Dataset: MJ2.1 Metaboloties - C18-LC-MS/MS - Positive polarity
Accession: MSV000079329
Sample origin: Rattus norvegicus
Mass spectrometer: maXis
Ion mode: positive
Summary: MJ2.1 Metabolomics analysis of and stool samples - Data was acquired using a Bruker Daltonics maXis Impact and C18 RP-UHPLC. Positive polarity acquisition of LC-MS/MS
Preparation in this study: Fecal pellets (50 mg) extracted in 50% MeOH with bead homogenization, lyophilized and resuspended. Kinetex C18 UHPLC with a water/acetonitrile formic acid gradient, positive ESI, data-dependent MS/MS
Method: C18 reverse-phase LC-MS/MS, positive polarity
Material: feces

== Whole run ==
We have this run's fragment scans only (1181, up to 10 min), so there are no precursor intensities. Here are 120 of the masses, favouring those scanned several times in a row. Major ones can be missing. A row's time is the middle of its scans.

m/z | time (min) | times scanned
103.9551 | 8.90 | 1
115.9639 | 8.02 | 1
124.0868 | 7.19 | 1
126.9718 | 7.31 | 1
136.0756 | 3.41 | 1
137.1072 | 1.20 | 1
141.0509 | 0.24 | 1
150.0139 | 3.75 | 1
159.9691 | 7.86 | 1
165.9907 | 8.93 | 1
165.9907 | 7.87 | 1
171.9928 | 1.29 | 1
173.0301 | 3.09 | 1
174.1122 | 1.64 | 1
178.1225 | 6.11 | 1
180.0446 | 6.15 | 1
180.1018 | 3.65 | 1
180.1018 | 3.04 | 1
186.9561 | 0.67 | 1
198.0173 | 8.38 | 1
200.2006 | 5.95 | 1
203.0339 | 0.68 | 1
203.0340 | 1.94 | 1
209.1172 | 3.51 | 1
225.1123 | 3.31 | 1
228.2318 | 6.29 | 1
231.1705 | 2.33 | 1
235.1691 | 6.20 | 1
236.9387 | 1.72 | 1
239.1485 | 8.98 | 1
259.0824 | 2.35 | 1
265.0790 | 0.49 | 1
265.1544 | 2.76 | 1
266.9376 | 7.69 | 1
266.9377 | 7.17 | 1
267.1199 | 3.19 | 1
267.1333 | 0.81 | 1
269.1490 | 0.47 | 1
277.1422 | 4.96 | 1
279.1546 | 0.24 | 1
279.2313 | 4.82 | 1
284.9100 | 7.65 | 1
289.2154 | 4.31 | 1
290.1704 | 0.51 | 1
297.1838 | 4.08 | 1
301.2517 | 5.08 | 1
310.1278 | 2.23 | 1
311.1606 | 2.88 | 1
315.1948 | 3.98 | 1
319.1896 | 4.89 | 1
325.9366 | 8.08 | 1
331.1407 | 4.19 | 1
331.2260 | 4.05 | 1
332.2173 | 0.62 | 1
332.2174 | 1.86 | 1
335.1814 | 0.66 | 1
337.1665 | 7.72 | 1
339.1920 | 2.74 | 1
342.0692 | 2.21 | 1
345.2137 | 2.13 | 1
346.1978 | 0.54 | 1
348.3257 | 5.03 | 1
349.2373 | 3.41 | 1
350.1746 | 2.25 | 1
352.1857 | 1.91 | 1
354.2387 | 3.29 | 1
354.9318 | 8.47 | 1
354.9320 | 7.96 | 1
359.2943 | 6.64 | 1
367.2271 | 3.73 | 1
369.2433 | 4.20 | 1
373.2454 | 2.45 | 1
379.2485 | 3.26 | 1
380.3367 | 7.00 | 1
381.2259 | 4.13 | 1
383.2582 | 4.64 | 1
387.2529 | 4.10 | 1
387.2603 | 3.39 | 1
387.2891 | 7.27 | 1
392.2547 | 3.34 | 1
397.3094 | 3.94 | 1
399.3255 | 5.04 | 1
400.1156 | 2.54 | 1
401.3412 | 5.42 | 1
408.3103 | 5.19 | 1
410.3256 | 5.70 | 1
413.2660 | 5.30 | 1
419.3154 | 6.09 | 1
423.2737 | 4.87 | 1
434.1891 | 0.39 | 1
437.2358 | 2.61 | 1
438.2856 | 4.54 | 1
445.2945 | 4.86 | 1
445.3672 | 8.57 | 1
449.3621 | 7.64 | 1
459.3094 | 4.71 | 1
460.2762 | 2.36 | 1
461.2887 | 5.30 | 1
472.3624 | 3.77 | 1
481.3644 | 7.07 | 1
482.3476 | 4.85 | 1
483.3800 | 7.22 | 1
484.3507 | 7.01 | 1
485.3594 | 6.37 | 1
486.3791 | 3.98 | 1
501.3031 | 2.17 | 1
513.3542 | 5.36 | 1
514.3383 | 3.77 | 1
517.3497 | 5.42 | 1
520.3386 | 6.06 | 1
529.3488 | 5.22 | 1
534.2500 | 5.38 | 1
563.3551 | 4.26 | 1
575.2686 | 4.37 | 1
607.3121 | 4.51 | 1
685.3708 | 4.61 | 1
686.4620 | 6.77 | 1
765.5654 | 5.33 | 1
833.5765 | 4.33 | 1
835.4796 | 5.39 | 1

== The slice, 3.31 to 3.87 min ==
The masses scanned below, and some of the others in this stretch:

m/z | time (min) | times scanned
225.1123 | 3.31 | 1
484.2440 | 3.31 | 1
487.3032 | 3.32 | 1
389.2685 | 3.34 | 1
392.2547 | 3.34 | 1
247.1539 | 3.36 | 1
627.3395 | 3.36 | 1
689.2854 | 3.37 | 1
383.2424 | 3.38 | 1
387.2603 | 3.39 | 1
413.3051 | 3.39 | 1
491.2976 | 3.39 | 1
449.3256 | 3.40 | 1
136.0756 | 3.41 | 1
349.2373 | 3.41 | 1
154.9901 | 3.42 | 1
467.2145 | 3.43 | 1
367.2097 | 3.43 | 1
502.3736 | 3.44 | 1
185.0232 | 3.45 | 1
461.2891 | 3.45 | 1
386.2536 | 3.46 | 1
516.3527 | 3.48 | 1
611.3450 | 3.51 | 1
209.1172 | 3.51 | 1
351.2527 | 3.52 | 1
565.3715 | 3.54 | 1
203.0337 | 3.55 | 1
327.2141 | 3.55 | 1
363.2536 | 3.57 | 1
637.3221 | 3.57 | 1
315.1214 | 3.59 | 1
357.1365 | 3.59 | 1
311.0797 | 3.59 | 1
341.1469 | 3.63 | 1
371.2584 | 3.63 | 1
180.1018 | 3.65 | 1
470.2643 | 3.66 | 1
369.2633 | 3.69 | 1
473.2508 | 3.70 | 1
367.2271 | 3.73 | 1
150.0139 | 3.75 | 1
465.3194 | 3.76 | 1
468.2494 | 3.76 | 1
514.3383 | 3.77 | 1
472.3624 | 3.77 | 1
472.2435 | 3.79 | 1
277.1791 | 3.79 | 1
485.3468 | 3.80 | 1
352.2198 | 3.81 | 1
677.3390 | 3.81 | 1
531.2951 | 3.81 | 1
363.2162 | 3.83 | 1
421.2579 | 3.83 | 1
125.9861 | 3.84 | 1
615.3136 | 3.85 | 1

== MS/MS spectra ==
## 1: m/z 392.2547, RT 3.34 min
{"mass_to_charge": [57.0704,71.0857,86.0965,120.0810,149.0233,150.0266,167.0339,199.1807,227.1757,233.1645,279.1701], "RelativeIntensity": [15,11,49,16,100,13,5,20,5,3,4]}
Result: Tentatively Leu-Leu-Phe, CC(C)CC(N)C(=O)NC(CC(C)C)C(=O)NC(Cc1ccccc1)C(=O)O or a related isomer (C21H33N3O4, [M+H]+).
Chance of each structure for C21H33N3O4 [M+H]+:
- Leu-Leu-Phe, CC(C)CC(N)C(=O)NC(CC(C)C)C(=O)NC(Cc1ccccc1)C(=O)O 0.23
- Leu-Ile-Phe, CCC(C)C(NC(=O)C(N)CC(C)C)C(=O)NC(Cc1ccccc1)C(=O)O 0.10
- Ile-Leu-Phe, CCC(C)C(N)C(=O)NC(CC(C)C)C(=O)NC(Cc1ccccc1)C(=O)O 0.06
- Ile-Ile-Phe, CCC(C)C(N)C(=O)NC(C(=O)NC(Cc1ccccc1)C(=O)O)C(C)CC 0.06
- not listed 0.55
Annotated peaks:
- 227.1757 = C12H23N2O2+
- 199.1807 = C11H23N2O+
- 167.0339 = C8H7O4+
- 149.0233 = C8H5O3+
- 120.0810 = C8H10N+
- 86.0965 = C5H12N+
- 71.0857 = C5H11+
- 57.0704 = C4H9+

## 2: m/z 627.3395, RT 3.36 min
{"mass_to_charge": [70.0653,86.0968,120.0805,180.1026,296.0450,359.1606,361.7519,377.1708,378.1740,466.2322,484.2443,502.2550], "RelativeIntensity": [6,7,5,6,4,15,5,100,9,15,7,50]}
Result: Tentative composition C33H47N4O8+.
Annotated peaks:
- 502.2550 = C26H36N3O7+
- 484.2443 = C26H34N3O6+
- 466.2322 = C26H32N3O5+
- 377.1708 = C19H25N2O6+
- 359.1606 = C19H23N2O5+
- 180.1026 = C10H14NO2+
- 120.0805 = C8H10N+
- 86.0968 = C5H12N+
- 70.0653 = C4H8N+

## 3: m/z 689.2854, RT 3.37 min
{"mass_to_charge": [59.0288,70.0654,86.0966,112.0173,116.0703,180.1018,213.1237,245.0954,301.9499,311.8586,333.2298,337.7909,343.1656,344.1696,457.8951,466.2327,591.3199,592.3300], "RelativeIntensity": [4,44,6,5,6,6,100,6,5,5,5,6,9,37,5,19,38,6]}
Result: By mass alone: 116.0703 C5H10NO2+, 86.0966 C5H12N+, 70.0654 C4H8N+. Possible markers: 70.0654 (proline immonium).

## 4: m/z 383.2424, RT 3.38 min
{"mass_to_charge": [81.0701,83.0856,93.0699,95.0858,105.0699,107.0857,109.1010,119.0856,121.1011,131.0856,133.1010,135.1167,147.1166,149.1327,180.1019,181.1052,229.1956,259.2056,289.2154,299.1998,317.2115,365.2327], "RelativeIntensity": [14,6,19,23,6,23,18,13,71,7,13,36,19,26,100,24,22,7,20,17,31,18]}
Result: Composition C21H35O6+; not identified further. Another ion of the same compound would help confirm this.
Annotated peaks:
- 365.2327 = C21H33O5+ (loss of H2O)
- 317.2115 = C20H29O3+
- 299.1998 = C20H27O2+
- 289.2154 = C19H29O2+ (loss of C2H6O4)
- 259.2056 = C18H27O+
- 229.1956 = C17H25+
- 149.1327 = C11H17+
- 147.1166 = C11H15+
- 135.1167 = C10H15+
- 133.1010 = C10H13+
- 131.0856 = C10H11+
- 121.1011 = C9H13+
- 119.0856 = C9H11+
- 109.1010 = C8H13+
- 107.0857 = C8H11+
- 105.0699 = C8H9+
- 95.0858 = C7H11+
- 93.0699 = C7H9+
- 83.0856 = C6H11+
- 81.0701 = C6H9+

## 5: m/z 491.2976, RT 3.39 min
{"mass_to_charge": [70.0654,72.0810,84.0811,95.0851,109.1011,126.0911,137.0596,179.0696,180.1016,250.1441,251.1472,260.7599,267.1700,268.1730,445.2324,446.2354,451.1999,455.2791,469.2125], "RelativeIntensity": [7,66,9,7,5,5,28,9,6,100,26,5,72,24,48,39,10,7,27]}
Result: By mass alone: 126.0911 C7H12NO+, 109.1011 C8H13+, 95.0851 C7H11+, 84.0811 C5H10N+, 72.0810 C4H10N+, 70.0654 C4H8N+.

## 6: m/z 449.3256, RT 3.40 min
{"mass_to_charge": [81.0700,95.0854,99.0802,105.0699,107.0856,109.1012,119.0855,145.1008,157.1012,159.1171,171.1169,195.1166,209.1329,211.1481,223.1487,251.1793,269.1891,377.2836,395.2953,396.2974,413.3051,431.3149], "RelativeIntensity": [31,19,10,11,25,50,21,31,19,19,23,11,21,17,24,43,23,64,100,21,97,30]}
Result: Losses from the precursor: H2O to 431.3149, 2 H2O to 413.3051, 3 H2O to 395.2953. By mass alone: 171.1169 C13H15+, 159.1171 C12H15+, 157.1012 C12H13+, 145.1008 C11H13+, 119.0855 C9H11+, 109.1012 C8H13+, 107.0856 C8H11+, 105.0699 C8H9+, 99.0802 C6H11O+, 95.0854 C7H11+, 81.0700 C6H9+.

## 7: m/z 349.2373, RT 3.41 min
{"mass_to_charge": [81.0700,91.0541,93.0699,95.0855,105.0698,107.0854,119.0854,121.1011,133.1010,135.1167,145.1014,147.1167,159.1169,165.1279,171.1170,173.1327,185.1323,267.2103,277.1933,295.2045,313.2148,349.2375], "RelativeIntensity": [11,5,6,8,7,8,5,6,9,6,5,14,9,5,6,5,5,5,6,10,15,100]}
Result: Composition C21H33O4+; not identified further.
Annotated peaks:
- 349.2375 = precursor
- 295.2045 = C21H27O+ (loss of 3 H2O)
- 267.2103 = C20H27+
- 185.1323 = C14H17+
- 173.1327 = C13H17+
- 171.1170 = C13H15+
- 165.1279 = C11H17O+
- 159.1169 = C12H15+
- 147.1167 = C11H15+
- 145.1014 = C11H13+
- 135.1167 = C10H15+
- 133.1010 = C10H13+
- 121.1011 = C9H13+
- 119.0854 = C9H11+
- 107.0854 = C8H11+
- 105.0698 = C8H9+
- 95.0855 = C7H11+
- 93.0699 = C7H9+
- 91.0541 = C7H7+
- 81.0700 = C6H9+

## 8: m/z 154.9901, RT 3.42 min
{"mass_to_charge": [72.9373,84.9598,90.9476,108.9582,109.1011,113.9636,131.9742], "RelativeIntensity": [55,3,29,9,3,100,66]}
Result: Reads as inorganic or metal-containing ion.

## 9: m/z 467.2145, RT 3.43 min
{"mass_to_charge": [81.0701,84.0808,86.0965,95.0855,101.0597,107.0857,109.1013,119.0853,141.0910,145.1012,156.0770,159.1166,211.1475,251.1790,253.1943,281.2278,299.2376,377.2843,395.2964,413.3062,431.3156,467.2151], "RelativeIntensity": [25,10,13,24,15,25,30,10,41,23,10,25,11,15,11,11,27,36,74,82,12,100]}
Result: Tentative composition C24H32N2NaO6+. Another ion of the same compound would help confirm this.
Annotated peaks:
- 467.2151 = precursor
- 299.2376 = C21H31O+
- 253.1943 = C19H25+
- 251.1790 = C19H23+
- 211.1475 = C16H19+
- 159.1166 = C12H15+
- 145.1012 = C11H13+
- 141.0910 = C8H13O2+
- 119.0853 = C9H11+
- 109.1013 = C8H13+
- 107.0857 = C8H11+
- 101.0597 = C5H9O2+
- 95.0855 = C7H11+
- 86.0965 = C5H12N+
- 84.0808 = C5H10N+
- 81.0701 = C6H9+

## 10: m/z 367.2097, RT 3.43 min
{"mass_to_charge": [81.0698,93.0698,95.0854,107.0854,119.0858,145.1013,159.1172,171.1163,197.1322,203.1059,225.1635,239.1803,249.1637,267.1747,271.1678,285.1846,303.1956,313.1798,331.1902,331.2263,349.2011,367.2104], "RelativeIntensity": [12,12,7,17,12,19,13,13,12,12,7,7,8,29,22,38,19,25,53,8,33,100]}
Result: Ion C20H31O6+, likely [M+H]+ of C20H30O6; structure open.
Annotated peaks:
- 367.2104 = precursor
- 349.2011 = C20H29O5+ (loss of H2O)
- 331.1902 = C20H27O4+ (loss of 2 H2O)
- 313.1798 = C20H25O3+ (loss of 3 H2O)
- 303.1956 = C19H27O3+ (loss of CH2O2 + H2O)
- 285.1846 = C19H25O2+
- 267.1747 = C19H23O+
- 249.1637 = C19H21+
- 239.1803 = C18H23+
- 225.1635 = C17H21+
- 203.1059 = C13H15O2+
- 197.1322 = C15H17+
- 171.1163 = C13H15+
- 159.1172 = C12H15+
- 145.1013 = C11H13+
- 119.0858 = C9H11+
- 107.0854 = C8H11+
- 95.0854 = C7H11+
- 93.0698 = C7H9+
- 81.0698 = C6H9+

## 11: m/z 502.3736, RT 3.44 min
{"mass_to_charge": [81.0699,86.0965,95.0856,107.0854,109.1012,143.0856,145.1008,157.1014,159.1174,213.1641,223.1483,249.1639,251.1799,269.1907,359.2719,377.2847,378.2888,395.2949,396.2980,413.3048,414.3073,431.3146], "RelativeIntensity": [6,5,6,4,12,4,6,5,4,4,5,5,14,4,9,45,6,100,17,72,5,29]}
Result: Ion C27H52NO7+, likely [M+NH4]+ of C27H48O7; structure open.

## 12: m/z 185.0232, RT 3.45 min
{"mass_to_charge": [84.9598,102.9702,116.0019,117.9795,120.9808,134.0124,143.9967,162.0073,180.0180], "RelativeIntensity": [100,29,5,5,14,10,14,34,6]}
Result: Likely calcium adduct ion: CaC5H9N2O3+.

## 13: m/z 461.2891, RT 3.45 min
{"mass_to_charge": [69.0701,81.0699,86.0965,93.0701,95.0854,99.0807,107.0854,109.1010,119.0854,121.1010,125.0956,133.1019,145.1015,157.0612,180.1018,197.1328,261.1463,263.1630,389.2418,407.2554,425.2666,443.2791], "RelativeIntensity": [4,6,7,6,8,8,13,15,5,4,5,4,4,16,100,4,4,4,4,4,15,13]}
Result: Tentative composition C27H41O6+. This scan alone may not settle the call. Much of the strong signal is not assigned to this ion.

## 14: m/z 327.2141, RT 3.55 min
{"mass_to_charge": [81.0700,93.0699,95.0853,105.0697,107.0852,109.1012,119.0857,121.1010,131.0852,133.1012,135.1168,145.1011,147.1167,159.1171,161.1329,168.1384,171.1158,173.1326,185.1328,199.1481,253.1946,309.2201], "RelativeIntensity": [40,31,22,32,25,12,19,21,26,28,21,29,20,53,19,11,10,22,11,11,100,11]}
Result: By mass alone: 173.1326 C13H17+, 168.1384 C10H18NO+, 161.1329 C12H17+, 159.1171 C12H15+, 147.1167 C11H15+, 145.1011 C11H13+, 135.1168 C10H15+, 133.1012 C10H13+, 131.0852 C10H11+, 121.1010 C9H13+, 119.0857 C9H11+, 109.1012 C8H13+, 107.0852 C8H11+, 105.0697 C8H9+, 95.0853 C7H11+, 93.0699 C7H9+, 81.0700 C6H9+. Tentative formulas, best first: C22H31S+, score 0.25.

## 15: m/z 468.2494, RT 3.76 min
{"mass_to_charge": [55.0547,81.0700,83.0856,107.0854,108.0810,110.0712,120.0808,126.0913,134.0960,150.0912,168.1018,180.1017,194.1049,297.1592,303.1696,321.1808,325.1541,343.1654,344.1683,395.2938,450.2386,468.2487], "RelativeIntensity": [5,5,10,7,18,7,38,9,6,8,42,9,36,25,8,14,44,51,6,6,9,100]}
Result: Tentative composition C26H34N3O5+.
Annotated peaks:
- 468.2487 = precursor
- 450.2386 = C26H32N3O4+ (loss of H2O)
- 343.1654 = C19H23N2O4+
- 325.1541 = C19H21N2O3+
- 321.1808 = C17H25N2O4+
- 303.1696 = C17H23N2O3+
- 297.1592 = C18H21N2O2+
- 194.1049 = C10H14N2O2+•
- 180.1017 = C10H14NO2+
- 168.1018 = C9H14NO2+
- 150.0912 = C9H12NO+
- 134.0960 = C9H12N+
- 126.0913 = C7H12NO+
- 120.0808 = C8H10N+
- 110.0712 = C5H8N3+
- 108.0810 = C7H10N+
- 107.0854 = C8H11+
- 83.0856 = C6H11+
- 81.0700 = C6H9+
- 55.0547 = C4H7+

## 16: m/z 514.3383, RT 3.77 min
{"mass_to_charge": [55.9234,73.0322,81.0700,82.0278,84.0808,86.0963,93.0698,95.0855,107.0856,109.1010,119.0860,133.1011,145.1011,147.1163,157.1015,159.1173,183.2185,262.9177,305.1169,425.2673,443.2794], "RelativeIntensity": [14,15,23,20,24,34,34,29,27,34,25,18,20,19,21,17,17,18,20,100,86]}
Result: Composition C27H48NO8+; not identified further. This scan alone may not settle the call.
Annotated peaks:
- 443.2794 = C27H39O5+
- 425.2673 = C27H37O4+
- 159.1173 = C12H15+
- 157.1015 = C12H13+
- 147.1163 = C11H15+
- 145.1011 = C11H13+
- 133.1011 = C10H13+
- 119.0860 = C9H11+
- 109.1010 = C8H13+
- 107.0856 = C8H11+
- 95.0855 = C7H11+
- 93.0698 = C7H9+
- 81.0700 = C6H9+

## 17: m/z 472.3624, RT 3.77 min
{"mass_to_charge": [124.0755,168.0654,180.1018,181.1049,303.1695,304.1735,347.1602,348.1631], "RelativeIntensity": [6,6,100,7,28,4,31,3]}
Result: Composition C26H50NO6+; not identified further. This scan alone may not settle the call.
Annotated peaks:
- 180.1018 = C10H14NO2+
- 168.0654 = C8H10NO3+

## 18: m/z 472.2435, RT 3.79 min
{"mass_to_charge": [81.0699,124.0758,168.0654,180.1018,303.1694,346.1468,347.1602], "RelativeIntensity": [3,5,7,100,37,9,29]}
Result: Tentative composition C25H34N3O6+. Another ion of the same compound would help confirm this.
Annotated peaks:
- 347.1602 = C18H23N2O5+
- 303.1694 = C17H23N2O3+
- 180.1018 = C10H14NO2+
- 168.0654 = C8H10NO3+
- 124.0758 = C7H10NO+

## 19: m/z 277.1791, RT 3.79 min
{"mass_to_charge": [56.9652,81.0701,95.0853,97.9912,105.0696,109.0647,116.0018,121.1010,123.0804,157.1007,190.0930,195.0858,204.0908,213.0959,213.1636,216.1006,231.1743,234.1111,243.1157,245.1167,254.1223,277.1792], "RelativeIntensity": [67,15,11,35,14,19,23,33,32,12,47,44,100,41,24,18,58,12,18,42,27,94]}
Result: Composition C17H25O3+; not identified further. This scan alone may not settle the call. Much of the strong signal is not assigned to this ion.

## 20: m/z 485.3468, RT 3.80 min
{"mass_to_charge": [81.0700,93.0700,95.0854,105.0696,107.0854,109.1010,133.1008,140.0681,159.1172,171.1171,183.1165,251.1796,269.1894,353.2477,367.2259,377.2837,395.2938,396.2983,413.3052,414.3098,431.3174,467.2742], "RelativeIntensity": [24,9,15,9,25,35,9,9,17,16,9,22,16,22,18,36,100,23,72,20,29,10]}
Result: Tentative composition C27H49O7+.
Annotated peaks:
- 413.3052 = C27H41O3+
- 395.2938 = C27H39O2+
- 353.2477 = C24H33O2+
- 251.1796 = C19H23+
- 183.1165 = C14H15+
- 171.1171 = C13H15+
- 159.1172 = C12H15+
- 133.1008 = C10H13+
- 109.1010 = C8H13+
- 107.0854 = C8H11+
- 105.0696 = C8H9+
- 95.0854 = C7H11+
- 93.0700 = C7H9+
- 81.0700 = C6H9+

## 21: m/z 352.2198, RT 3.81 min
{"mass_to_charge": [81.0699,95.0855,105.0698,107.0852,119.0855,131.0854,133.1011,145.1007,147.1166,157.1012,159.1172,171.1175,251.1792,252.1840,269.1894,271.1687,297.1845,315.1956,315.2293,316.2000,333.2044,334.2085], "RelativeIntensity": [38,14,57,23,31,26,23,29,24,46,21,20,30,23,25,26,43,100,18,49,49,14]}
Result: Tentative composition C20H31O5+. What was isolated is the M+1 isotope of that ion.

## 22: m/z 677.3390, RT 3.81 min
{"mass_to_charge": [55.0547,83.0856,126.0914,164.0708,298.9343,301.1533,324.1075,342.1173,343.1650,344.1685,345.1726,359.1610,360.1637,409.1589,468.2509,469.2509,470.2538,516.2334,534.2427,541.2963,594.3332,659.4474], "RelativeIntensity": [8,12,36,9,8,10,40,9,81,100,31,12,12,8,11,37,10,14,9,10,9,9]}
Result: By mass alone: 126.0914 C7H12NO+, 83.0856 C6H11+, 55.0547 C4H7+.

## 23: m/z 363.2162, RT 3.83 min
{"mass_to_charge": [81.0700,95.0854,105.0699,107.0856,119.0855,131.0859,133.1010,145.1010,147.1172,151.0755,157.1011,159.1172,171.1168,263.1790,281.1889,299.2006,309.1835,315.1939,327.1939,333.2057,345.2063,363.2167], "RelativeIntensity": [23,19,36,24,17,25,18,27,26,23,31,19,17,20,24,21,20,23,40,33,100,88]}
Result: Ion C21H31O5+, likely [M+H]+ of C21H30O5; structure open.
Chance of each structure for C21H30O5 [M+H]+:
- 5beta-Dihydroaldosterone, CC12CCC(=O)CC1CCC1C2C(O)CC2(C=O)C(C(=O)CO)CCC12 0.06
- CC12CC(=O)C(O)C=C1CCC1C2CCC2(C)C1CCC2(O)C(=O)CO 0.04
- CC12CCC(=O)C=C1CCC1C2C(O)CC2(C)C(C(O)C(=O)O)CCC12 0.03
- not listed 0.87
Annotated peaks:
- 363.2167 = precursor
- 345.2063 = C21H29O4+ (loss of H2O)
- 333.2057 = C20H29O4+ (loss of CH2O)
- 299.2006 = C20H27O2+ (loss of CH2O2 + H2O)
- 281.1889 = C20H25O+
- 263.1790 = C20H23+
- 171.1168 = C13H15+
- 159.1172 = C12H15+
- 157.1011 = C12H13+
- 151.0755 = C9H11O2+
- 147.1172 = C11H15+
- 145.1010 = C11H13+
- 133.1010 = C10H13+
- 131.0859 = C10H11+
- 119.0855 = C9H11+
- 107.0856 = C8H11+
- 105.0699 = C8H9+
- 95.0854 = C7H11+
- 81.0700 = C6H9+

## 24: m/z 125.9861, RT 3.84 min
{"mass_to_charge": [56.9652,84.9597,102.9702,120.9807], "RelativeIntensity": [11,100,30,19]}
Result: Likely calcium adduct ion: CaC3H4NO2+.

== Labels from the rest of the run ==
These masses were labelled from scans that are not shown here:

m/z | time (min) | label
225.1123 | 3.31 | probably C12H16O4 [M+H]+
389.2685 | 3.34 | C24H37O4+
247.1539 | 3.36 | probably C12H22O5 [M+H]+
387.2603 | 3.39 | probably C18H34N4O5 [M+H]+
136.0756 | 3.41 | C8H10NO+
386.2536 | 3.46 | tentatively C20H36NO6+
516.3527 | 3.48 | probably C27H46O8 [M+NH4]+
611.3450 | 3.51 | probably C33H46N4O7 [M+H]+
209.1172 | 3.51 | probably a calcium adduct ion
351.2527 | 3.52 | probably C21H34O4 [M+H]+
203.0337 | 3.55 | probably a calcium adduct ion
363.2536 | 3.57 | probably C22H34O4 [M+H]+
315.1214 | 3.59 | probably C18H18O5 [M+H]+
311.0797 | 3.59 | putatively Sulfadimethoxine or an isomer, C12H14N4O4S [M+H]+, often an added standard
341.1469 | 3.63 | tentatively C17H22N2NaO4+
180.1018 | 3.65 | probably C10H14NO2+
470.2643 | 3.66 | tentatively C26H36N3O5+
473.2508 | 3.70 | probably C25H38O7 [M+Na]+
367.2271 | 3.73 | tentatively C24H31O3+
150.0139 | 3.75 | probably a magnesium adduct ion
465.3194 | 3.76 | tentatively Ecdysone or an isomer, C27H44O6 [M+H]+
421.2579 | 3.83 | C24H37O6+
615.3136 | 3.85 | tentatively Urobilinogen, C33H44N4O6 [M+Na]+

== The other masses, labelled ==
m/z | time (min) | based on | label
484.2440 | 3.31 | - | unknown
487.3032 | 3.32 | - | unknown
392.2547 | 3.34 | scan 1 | tentatively Leu-Leu-Phe or an isomer, C21H33N3O4 [M+H]+
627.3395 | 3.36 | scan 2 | tentatively C33H47N4O8+
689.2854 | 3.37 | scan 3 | unknown
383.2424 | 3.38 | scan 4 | probably C21H35O6+
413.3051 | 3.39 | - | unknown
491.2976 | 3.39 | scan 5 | unknown
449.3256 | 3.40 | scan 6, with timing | probably [M+H-2H2O]+ of the molecule that gives 502.3736 (C27H48O7)
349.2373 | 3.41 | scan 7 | C21H33O4+
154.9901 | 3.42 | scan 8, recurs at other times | probably an inorganic or metal-containing ion (perhaps background, or a peak's tail)
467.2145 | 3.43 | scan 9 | tentatively C24H32N2NaO6+
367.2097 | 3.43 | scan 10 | probably C20H30O6 [M+H]+
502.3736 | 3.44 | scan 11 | probably C27H48O7 [M+NH4]+
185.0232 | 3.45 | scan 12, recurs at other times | probably a calcium adduct ion (perhaps background, or a peak's tail)
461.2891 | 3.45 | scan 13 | tentatively C27H41O6+ (the spectrum may be mixed)
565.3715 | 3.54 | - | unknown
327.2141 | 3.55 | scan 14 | unknown
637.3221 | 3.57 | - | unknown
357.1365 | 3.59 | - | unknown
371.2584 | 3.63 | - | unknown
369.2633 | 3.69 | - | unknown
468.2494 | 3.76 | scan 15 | tentatively C26H34N3O5+
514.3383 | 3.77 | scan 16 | probably C27H48NO8+
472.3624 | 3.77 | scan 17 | probably C26H50NO6+
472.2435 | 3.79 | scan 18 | tentatively C25H34N3O6+
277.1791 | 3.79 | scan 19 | probably C17H25O3+ (the spectrum may be mixed)
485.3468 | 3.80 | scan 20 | tentatively C27H49O7+
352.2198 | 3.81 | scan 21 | perhaps an isotope peak of C20H31O5+
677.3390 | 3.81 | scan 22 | unknown
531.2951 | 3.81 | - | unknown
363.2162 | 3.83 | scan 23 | probably C21H30O5 [M+H]+
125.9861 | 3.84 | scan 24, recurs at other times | probably a calcium adduct ion (perhaps background, or a peak's tail)

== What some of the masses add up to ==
- At 3.44 min, 2 masses probably come from one molecule, C27H48O7: 502.3736 [M+NH4]+ and 449.3256 [M+H-2H2O]+.